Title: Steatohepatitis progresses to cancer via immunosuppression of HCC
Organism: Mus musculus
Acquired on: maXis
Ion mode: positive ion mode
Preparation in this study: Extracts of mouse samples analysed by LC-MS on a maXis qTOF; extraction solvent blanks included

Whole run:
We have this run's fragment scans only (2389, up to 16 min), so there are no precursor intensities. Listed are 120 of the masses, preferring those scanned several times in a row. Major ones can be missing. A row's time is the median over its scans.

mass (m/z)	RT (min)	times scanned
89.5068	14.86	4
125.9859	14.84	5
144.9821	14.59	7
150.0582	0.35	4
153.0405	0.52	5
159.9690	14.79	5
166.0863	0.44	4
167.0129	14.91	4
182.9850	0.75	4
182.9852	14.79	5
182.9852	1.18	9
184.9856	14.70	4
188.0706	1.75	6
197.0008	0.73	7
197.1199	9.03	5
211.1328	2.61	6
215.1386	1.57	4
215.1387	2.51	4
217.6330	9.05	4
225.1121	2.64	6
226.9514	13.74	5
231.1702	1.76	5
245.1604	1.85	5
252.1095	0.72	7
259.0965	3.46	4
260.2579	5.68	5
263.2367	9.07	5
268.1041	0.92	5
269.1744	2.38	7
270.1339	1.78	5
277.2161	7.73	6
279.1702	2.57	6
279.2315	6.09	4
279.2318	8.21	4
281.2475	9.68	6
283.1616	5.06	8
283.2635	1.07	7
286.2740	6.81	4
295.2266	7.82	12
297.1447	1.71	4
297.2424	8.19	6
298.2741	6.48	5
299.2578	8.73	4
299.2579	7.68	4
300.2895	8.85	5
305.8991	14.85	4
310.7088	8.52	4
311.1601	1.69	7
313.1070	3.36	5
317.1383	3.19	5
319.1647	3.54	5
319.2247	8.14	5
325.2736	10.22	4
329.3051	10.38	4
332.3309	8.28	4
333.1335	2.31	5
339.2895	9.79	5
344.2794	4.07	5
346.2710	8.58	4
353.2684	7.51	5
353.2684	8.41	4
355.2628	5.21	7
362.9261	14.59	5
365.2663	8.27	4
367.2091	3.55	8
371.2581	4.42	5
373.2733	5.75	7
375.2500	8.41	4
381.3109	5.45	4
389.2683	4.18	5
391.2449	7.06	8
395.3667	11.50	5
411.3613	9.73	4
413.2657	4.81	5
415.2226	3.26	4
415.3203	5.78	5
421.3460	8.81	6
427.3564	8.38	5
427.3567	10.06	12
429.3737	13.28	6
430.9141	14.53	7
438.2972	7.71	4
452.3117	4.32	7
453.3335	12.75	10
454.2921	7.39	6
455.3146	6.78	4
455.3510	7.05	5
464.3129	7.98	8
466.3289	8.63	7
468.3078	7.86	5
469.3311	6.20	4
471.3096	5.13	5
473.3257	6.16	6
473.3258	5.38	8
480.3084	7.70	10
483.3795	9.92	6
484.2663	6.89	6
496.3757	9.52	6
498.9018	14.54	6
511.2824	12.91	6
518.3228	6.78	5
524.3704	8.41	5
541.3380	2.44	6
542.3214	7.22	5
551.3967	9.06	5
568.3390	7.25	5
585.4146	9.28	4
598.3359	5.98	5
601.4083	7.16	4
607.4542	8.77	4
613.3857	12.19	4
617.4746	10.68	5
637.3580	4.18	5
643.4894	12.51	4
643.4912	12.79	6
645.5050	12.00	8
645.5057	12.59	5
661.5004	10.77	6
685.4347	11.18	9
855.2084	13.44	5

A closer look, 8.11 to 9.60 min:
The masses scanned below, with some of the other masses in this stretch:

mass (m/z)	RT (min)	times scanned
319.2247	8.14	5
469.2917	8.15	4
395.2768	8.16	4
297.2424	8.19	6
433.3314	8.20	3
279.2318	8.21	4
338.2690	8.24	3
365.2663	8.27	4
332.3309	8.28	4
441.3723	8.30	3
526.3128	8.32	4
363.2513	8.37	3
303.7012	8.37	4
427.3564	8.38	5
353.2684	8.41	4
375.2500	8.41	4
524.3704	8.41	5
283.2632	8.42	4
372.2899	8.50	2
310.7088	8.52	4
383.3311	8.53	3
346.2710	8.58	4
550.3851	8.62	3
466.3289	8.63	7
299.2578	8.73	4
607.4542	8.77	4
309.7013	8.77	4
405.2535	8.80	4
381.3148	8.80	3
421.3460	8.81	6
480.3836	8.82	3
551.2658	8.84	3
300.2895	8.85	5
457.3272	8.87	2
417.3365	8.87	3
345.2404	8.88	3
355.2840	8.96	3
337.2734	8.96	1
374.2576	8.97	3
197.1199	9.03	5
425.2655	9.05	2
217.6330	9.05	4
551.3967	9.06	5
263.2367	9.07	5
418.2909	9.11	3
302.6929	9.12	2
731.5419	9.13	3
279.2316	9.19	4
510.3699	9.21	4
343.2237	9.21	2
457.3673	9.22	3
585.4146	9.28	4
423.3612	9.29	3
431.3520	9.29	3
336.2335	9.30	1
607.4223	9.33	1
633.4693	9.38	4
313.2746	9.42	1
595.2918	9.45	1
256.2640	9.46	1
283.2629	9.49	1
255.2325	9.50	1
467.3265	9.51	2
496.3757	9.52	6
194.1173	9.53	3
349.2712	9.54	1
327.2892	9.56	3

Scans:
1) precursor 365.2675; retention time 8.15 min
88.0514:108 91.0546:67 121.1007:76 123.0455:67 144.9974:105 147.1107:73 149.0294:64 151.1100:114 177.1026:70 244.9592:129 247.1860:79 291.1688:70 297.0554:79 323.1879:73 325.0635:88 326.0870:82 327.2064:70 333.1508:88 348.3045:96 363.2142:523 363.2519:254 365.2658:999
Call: Ion formula probably C20H38NaO4+. This ion alone may not settle the call.

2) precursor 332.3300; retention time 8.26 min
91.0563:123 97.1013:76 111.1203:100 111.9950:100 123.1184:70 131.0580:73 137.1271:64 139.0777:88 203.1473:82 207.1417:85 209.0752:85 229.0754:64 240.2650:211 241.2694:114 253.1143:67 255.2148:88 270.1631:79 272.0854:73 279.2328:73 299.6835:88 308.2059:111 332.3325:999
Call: Ion formula probably C23H42N+.

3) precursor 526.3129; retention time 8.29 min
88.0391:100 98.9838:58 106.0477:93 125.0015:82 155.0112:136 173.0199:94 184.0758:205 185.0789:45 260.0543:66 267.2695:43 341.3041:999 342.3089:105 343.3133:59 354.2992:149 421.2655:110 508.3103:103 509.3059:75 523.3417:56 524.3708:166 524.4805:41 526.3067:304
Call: Probably LPS 18:0, C24H48NO9P, as [M+H]+. (p = 0.75).
Peak formulas, by exact mass: m/z 354.2992 C21H40NO3+ | m/z 341.3041 C21H41O3+ | m/z 267.2695 C18H35O+ | m/z 184.0758 C12H10NO+ | m/z 173.0199 C3H10O6P+ | m/z 98.9838 H4O4P+ | m/z 88.0391 C3H6NO2+

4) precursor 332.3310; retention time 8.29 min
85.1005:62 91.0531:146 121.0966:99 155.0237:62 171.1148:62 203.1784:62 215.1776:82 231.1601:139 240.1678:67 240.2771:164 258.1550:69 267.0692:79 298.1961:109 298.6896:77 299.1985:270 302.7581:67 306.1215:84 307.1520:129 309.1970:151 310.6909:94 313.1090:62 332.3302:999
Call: Ion formula C23H42N+; adduct and structure open. This scan alone may not settle the call.

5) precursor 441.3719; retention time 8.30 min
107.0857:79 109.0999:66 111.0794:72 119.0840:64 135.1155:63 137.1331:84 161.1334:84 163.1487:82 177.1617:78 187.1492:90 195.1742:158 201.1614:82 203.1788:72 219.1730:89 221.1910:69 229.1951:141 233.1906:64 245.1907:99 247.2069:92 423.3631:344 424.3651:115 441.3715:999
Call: Tentative: Soyaspongenol C (C30H48O2, [M+H]+), CC1(C)C=CC2(C)CCC3(C)C(=CCC4C5(C)CCC(O)C(C)(CO)C5CCC43C)C2C1, or a close isomer. Belongs to Lipids and lipid-like molecules > Prenol lipids.
Peak formulas, by exact mass: m/z 423.3631 C30H47O+ (loss of H2O) | m/z 247.2069 C17H27O+ | m/z 233.1906 C16H25O+ | m/z 229.1951 C17H25+ | m/z 221.1910 C15H25O+ | m/z 219.1730 C15H23O+ | m/z 203.1788 C15H23+ | m/z 187.1492 C14H19+ | m/z 177.1617 C13H21+ | m/z 163.1487 C12H19+ | m/z 161.1334 C12H17+ | m/z 137.1331 C10H17+ | m/z 135.1155 C10H15+ | m/z 119.0840 C9H11+ | m/z 111.0794 C7H11O+ | m/z 109.0999 C8H13+ | m/z 107.0857 C8H11+

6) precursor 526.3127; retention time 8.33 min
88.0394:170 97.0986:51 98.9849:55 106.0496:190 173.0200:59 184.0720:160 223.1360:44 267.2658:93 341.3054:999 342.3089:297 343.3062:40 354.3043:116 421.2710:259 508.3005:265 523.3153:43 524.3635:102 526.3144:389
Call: Probably LPS 18:0, C24H48NO9P, as [M+H]+. (p = 0.76).
Peak formulas, by exact mass: m/z 526.3144 C24H49NO9P+ (precursor) | m/z 508.3005 C24H47NO8P+ (loss of H2O) | m/z 421.2710 C21H42O6P+ | m/z 341.3054 C21H41O3+ | m/z 267.2658 C18H35O+ | m/z 184.0720 C5H15NO4P+ | m/z 173.0200 C3H10O6P+ | m/z 106.0496 C3H8NO3+ | m/z 98.9849 H4O4P+ | m/z 88.0394 C3H6NO2+

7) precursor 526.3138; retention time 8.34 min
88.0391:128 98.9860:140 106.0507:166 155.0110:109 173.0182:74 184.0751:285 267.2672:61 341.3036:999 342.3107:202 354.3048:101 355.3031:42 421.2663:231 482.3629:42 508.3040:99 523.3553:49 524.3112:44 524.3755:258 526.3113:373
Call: Probably LPS 18:0, C24H48NO9P, as [M+H]+. (p = 0.86).
Peak formulas, by exact mass: m/z 526.3113 C24H49NO9P+ (precursor) | m/z 508.3040 C24H47NO8P+ (loss of H2O) | m/z 341.3036 C21H41O3+ | m/z 267.2672 C18H35O+ | m/z 106.0507 C3H8NO3+ | m/z 88.0391 C3H6NO2+

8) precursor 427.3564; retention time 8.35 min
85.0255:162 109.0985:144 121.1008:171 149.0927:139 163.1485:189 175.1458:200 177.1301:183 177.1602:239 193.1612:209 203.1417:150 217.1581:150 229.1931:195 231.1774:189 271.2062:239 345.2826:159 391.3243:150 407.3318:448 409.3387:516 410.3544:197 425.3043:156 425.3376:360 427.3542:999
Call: Ion formula probably C29H47O2+.

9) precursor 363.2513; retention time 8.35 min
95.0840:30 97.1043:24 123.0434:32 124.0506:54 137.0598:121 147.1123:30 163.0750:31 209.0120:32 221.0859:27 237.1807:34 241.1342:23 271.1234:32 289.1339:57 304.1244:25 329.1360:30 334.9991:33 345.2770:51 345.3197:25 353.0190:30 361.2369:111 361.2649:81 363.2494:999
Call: Ion formula probably C22H35O4+. This scan alone may not settle the call.

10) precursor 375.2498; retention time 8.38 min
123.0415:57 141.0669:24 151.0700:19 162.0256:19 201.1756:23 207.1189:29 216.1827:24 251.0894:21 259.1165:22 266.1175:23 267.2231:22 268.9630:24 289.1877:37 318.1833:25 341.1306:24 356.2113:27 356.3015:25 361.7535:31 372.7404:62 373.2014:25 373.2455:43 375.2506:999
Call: Ion formula probably C21H36NaO4+. This scan alone may not settle the call.

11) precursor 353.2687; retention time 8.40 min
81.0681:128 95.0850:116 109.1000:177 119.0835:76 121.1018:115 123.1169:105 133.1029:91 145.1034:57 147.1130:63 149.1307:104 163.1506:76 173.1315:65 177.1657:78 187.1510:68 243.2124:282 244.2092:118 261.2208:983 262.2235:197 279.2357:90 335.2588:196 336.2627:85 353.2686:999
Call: A weak lead: MG 18:3, C21H36O4, [M+H]+. (p = 0.52).
Peak formulas, by exact mass: m/z 335.2588 C21H35O3+ (loss of H2O) | m/z 261.2208 C18H29O+ (loss of C3H8O3) | m/z 243.2124 C18H27+ | m/z 173.1315 C13H17+ | m/z 149.1307 C11H17+ | m/z 123.1169 C9H15+ | m/z 121.1018 C9H13+ | m/z 109.1000 C8H13+ | m/z 95.0850 C7H11+ | m/z 81.0681 C6H9+

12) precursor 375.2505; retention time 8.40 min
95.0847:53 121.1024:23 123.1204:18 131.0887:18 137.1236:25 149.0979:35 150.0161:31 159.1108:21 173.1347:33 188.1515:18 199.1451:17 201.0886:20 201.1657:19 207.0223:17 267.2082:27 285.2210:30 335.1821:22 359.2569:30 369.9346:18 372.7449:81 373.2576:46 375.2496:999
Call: Comes out with scan 11, and together they fit one molecule, C21H36O4, as [M+H]+ there and [M+Na]+ here. The ion is then C21H36NaO4+.

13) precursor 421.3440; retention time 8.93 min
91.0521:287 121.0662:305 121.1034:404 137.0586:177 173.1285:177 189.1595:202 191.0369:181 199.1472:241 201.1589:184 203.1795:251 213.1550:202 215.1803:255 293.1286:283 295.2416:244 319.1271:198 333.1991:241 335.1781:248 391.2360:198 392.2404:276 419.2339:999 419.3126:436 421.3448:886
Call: Ion formula probably C30H45O+. This scan alone may not settle the call. Much of the strong signal is not assigned to this ion.

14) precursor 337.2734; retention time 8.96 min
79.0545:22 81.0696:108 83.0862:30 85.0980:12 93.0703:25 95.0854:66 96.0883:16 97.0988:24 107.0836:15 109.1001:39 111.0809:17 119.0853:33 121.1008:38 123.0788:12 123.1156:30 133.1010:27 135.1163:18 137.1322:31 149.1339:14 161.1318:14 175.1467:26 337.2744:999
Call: Ion formula C21H37O3+; adduct and structure open. (p = 1.00).
Peak formulas, by exact mass: m/z 337.2744 C21H37O3+ (precursor) | m/z 175.1467 C13H19+ | m/z 161.1318 C12H17+ | m/z 149.1339 C11H17+ | m/z 137.1322 C10H17+ | m/z 135.1163 C10H15+ | m/z 133.1010 C10H13+ | m/z 123.1156 C9H15+ | m/z 123.0788 C8H11O+ | m/z 121.1008 C9H13+ | m/z 119.0853 C9H11+ | m/z 111.0809 C7H11O+ | m/z 109.1001 C8H13+ | m/z 95.0854 C7H11+ | m/z 93.0703 C7H9+ | m/z 83.0862 C6H11+ | m/z 81.0696 C6H9+ | m/z 79.0545 C6H7+

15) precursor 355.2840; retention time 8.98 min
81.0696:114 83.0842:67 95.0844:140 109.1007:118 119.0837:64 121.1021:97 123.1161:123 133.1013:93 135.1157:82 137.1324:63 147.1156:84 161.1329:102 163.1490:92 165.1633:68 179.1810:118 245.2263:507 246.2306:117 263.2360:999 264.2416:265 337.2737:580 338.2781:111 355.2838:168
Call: C21H38O4, seen as [M+H]+: MG 18:2. (monoacylglycerol).
Peak formulas, by exact mass: m/z 355.2838 C21H39O4+ (precursor) | m/z 337.2737 C21H37O3+ (loss of H2O) | m/z 263.2360 C18H31O+ (loss of C3H8O3) | m/z 245.2263 C18H29+ | m/z 179.1810 C13H23+ | m/z 165.1633 C12H21+ | m/z 163.1490 C12H19+ | m/z 161.1329 C12H17+ | m/z 147.1156 C11H15+ | m/z 137.1324 C10H17+ | m/z 135.1157 C10H15+ | m/z 133.1013 C10H13+ | m/z 123.1161 C9H15+ | m/z 121.1021 C9H13+ | m/z 119.0837 C9H11+ | m/z 109.1007 C8H13+ | m/z 95.0844 C7H11+ | m/z 83.0842 C6H11+ | m/z 81.0696 C6H9+

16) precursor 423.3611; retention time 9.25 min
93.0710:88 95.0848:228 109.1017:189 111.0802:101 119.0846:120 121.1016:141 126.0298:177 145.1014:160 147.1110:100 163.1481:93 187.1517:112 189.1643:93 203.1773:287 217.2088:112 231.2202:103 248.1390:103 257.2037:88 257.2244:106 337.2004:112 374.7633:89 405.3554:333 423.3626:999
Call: Ion formula C30H47O+; adduct and structure open. (p = 0.94).
Peak formulas, by exact mass: m/z 423.3626 C30H47O+ (precursor) | m/z 405.3554 C30H45+ (loss of H2O) | m/z 257.2244 C19H29+ | m/z 203.1773 C15H23+ | m/z 189.1643 C14H21+ | m/z 163.1481 C12H19+ | m/z 145.1014 C11H13+ | m/z 121.1016 C9H13+ | m/z 119.0846 C9H11+ | m/z 111.0802 C7H11O+ | m/z 109.1017 C8H13+ | m/z 95.0848 C7H11+ | m/z 93.0710 C7H9+

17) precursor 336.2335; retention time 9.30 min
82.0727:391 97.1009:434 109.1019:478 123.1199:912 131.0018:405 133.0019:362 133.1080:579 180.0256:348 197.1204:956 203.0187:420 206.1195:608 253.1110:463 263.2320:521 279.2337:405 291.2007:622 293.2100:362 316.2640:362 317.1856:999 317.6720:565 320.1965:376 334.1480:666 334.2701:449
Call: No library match. No formula scored well. By mass alone: 109.1019 C8H13+, 97.1009 C7H13+.

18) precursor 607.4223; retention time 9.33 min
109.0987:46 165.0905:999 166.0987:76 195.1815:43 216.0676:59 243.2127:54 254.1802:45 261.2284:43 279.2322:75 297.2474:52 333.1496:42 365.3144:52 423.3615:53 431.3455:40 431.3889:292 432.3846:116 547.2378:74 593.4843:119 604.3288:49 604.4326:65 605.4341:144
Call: Ion formula probably C35H59O8+. (p = 0.63).
Peak formulas, by exact mass: m/z 431.3889 C29H51O2+ | m/z 423.3615 C30H47O+ | m/z 333.1496 C22H21O3+ | m/z 279.2322 C18H31O2+ | m/z 243.2127 C18H27+ | m/z 165.0905 C10H13O2+

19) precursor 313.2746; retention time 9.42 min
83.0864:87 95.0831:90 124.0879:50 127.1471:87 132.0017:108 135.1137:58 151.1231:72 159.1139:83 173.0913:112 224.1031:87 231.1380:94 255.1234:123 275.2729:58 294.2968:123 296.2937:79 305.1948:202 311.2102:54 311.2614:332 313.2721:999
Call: Ion formula probably C19H37O3+. This scan alone may not settle the call.

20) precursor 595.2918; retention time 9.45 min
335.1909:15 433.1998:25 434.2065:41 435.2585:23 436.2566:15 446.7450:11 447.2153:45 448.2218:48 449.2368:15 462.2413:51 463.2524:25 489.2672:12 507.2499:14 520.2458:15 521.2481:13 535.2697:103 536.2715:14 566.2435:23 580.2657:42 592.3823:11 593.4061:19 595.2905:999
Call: Ion formula probably C35H39N4O5+. This scan alone may not settle the call. (p = 0.78).
Peak formulas, by exact mass: m/z 595.2905 C35H39N4O5+ (precursor) | m/z 535.2697 C33H35N4O3+ (loss of C2H4O2) | m/z 521.2481 C33H33N2O4+ (loss of C2H6N2O) | m/z 520.2458 C34H34NO4+ (loss of CH5N3O) | m/z 463.2524 C30H31N4O+ | m/z 449.2368 C29H29N4O+ | m/z 436.2566 C26H34N3O3+

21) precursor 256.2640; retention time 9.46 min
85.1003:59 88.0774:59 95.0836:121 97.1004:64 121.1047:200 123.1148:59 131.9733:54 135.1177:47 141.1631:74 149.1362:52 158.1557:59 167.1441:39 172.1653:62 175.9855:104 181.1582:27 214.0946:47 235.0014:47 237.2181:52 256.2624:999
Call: Ion formula probably C16H34NO+. This ion alone may not settle the call.

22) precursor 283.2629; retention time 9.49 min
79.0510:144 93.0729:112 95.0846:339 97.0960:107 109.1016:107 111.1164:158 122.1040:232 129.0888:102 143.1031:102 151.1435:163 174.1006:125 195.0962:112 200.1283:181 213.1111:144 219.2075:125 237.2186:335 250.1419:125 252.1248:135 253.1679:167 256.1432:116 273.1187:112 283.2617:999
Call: Ion formula probably C18H35O2+. Much of the strong signal is not assigned to this ion.

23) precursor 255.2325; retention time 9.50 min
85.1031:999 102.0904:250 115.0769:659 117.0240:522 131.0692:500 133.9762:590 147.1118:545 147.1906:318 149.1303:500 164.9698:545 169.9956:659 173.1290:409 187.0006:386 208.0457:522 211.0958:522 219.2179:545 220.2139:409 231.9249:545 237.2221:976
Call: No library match. No formula scored well. Losses from the precursor: H2O to 237.2221. By mass alone: 115.0769 C6H11O2+.

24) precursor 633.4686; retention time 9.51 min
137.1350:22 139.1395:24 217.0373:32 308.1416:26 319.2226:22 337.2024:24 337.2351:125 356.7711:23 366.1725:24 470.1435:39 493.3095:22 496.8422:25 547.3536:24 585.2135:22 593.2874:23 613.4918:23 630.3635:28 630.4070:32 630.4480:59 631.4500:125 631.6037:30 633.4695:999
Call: Ion formula probably C36H66NaO7+. This scan alone may not settle the call.

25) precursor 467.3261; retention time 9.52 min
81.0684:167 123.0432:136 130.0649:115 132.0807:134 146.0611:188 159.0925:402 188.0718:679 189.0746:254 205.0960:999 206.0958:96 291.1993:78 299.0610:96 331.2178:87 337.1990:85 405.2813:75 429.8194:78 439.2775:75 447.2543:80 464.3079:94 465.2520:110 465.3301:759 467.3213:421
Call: C29H43N2O3+; most likely C29H42N2O3 as [M+H]+. No structure assigned. (p = 0.84). Likely class: Carboxylic acids and derivatives.
Peak formulas, by exact mass: m/z 467.3213 C29H43N2O3+ (precursor) | m/z 405.2813 C28H37O2+ (loss of CH6N2O) | m/z 206.0958 C15H12N+ | m/z 205.0960 C11H13N2O2+ | m/z 188.0718 C11H10NO2+ | m/z 159.0925 C10H11N2+ | m/z 146.0611 C9H8NO+ | m/z 132.0807 C9H10N+ | m/z 130.0649 C9H8N+ | m/z 123.0432 C7H7O2+ | m/z 81.0684 C6H9+

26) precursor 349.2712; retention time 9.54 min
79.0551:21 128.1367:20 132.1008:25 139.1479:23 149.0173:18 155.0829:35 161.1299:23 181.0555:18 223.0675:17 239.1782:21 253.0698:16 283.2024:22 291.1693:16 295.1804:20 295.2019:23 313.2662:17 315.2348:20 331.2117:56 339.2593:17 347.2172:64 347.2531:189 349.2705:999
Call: Ion formula probably C22H37O3+. This scan alone may not settle the call.

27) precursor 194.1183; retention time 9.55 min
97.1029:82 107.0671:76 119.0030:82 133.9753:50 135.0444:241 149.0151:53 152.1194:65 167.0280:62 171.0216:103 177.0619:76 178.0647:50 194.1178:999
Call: Ion formula C11H16NO2+; adduct and structure open. This scan alone may not settle the call.

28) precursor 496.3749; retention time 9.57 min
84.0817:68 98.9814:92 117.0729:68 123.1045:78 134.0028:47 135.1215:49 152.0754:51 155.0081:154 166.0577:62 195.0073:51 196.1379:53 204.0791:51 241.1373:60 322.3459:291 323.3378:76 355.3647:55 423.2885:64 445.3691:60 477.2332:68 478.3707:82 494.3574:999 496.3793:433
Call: Ion formula C25H55NO6P+; adduct and structure open. This scan alone may not settle the call.

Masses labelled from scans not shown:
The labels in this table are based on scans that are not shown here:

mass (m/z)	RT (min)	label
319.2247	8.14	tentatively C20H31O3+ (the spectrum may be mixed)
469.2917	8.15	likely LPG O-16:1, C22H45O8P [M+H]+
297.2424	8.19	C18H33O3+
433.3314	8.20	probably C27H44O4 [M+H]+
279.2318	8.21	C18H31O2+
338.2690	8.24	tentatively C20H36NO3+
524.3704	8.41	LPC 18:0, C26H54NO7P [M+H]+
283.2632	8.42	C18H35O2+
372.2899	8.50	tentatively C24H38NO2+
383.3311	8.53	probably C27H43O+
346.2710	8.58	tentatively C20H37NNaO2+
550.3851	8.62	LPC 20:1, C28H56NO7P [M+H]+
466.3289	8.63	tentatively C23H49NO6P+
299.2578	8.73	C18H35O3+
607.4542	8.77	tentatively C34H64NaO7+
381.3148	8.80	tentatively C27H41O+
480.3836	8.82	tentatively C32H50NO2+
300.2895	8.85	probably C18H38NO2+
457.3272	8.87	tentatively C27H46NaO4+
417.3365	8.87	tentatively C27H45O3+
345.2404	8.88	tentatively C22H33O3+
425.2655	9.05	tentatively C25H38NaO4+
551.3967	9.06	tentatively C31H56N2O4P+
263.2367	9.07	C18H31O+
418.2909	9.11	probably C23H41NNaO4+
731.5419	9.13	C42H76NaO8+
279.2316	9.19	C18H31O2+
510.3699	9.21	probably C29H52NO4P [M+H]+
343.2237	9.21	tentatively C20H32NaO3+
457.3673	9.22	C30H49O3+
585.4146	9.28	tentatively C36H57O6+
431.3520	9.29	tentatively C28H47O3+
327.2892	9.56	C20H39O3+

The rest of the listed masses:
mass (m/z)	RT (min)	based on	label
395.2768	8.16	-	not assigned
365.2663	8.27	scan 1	tentatively C20H38NaO4+
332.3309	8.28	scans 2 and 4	tentatively C23H42N+
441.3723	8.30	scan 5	tentatively Soyaspongenol C or an isomer, C30H48O2 [M+H]+
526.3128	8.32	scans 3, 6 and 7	likely LPS 18:0, C24H48NO9P [M+H]+
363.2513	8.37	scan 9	tentatively C22H35O4+
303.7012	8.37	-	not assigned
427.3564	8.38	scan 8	tentatively C29H47O2+
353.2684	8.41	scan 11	tentatively MG 18:3, C21H36O4 [M+H]+
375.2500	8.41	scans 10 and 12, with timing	probably [M+Na]+ of the molecule that gives 353.2684 (tentatively MG 18:3)
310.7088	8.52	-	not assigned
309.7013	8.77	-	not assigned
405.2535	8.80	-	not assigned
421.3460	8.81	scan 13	tentatively C30H45O+ (the spectrum may be mixed)
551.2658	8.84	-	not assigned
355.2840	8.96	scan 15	putatively MG 18:2, C21H38O4 [M+H]+
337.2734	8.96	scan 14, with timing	probably [M+H-H2O]+ of the molecule that gives 355.2840 (putatively MG 18:2)
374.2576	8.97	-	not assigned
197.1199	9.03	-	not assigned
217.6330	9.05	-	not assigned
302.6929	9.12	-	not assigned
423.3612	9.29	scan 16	C30H47O+
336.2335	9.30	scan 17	not assigned
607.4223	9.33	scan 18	tentatively C35H59O8+
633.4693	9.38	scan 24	tentatively C36H66NaO7+
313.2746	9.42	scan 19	tentatively C19H37O3+
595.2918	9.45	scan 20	tentatively C35H39N4O5+
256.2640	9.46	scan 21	tentatively C16H34NO+
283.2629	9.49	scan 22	tentatively C18H35O2+ (the spectrum may be mixed)
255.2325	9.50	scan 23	not assigned
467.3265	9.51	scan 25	probably C29H42N2O3 [M+H]+
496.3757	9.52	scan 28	probably C25H55NO6P+
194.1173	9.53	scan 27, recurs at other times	probably C11H16NO2+ (perhaps background, or a peak's tail)
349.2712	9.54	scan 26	tentatively C22H37O3+

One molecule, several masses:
- At 8.41 min, 2 masses probably come from one molecule, tentatively MG 18:3 (C21H36O4): 353.2684 [M+H]+ and 375.2500 [M+Na]+.
- At 8.96 min, 2 masses probably come from one molecule, putatively MG 18:2 (C21H38O4): 355.2840 [M+H]+ and 337.2734 [M+H-H2O]+.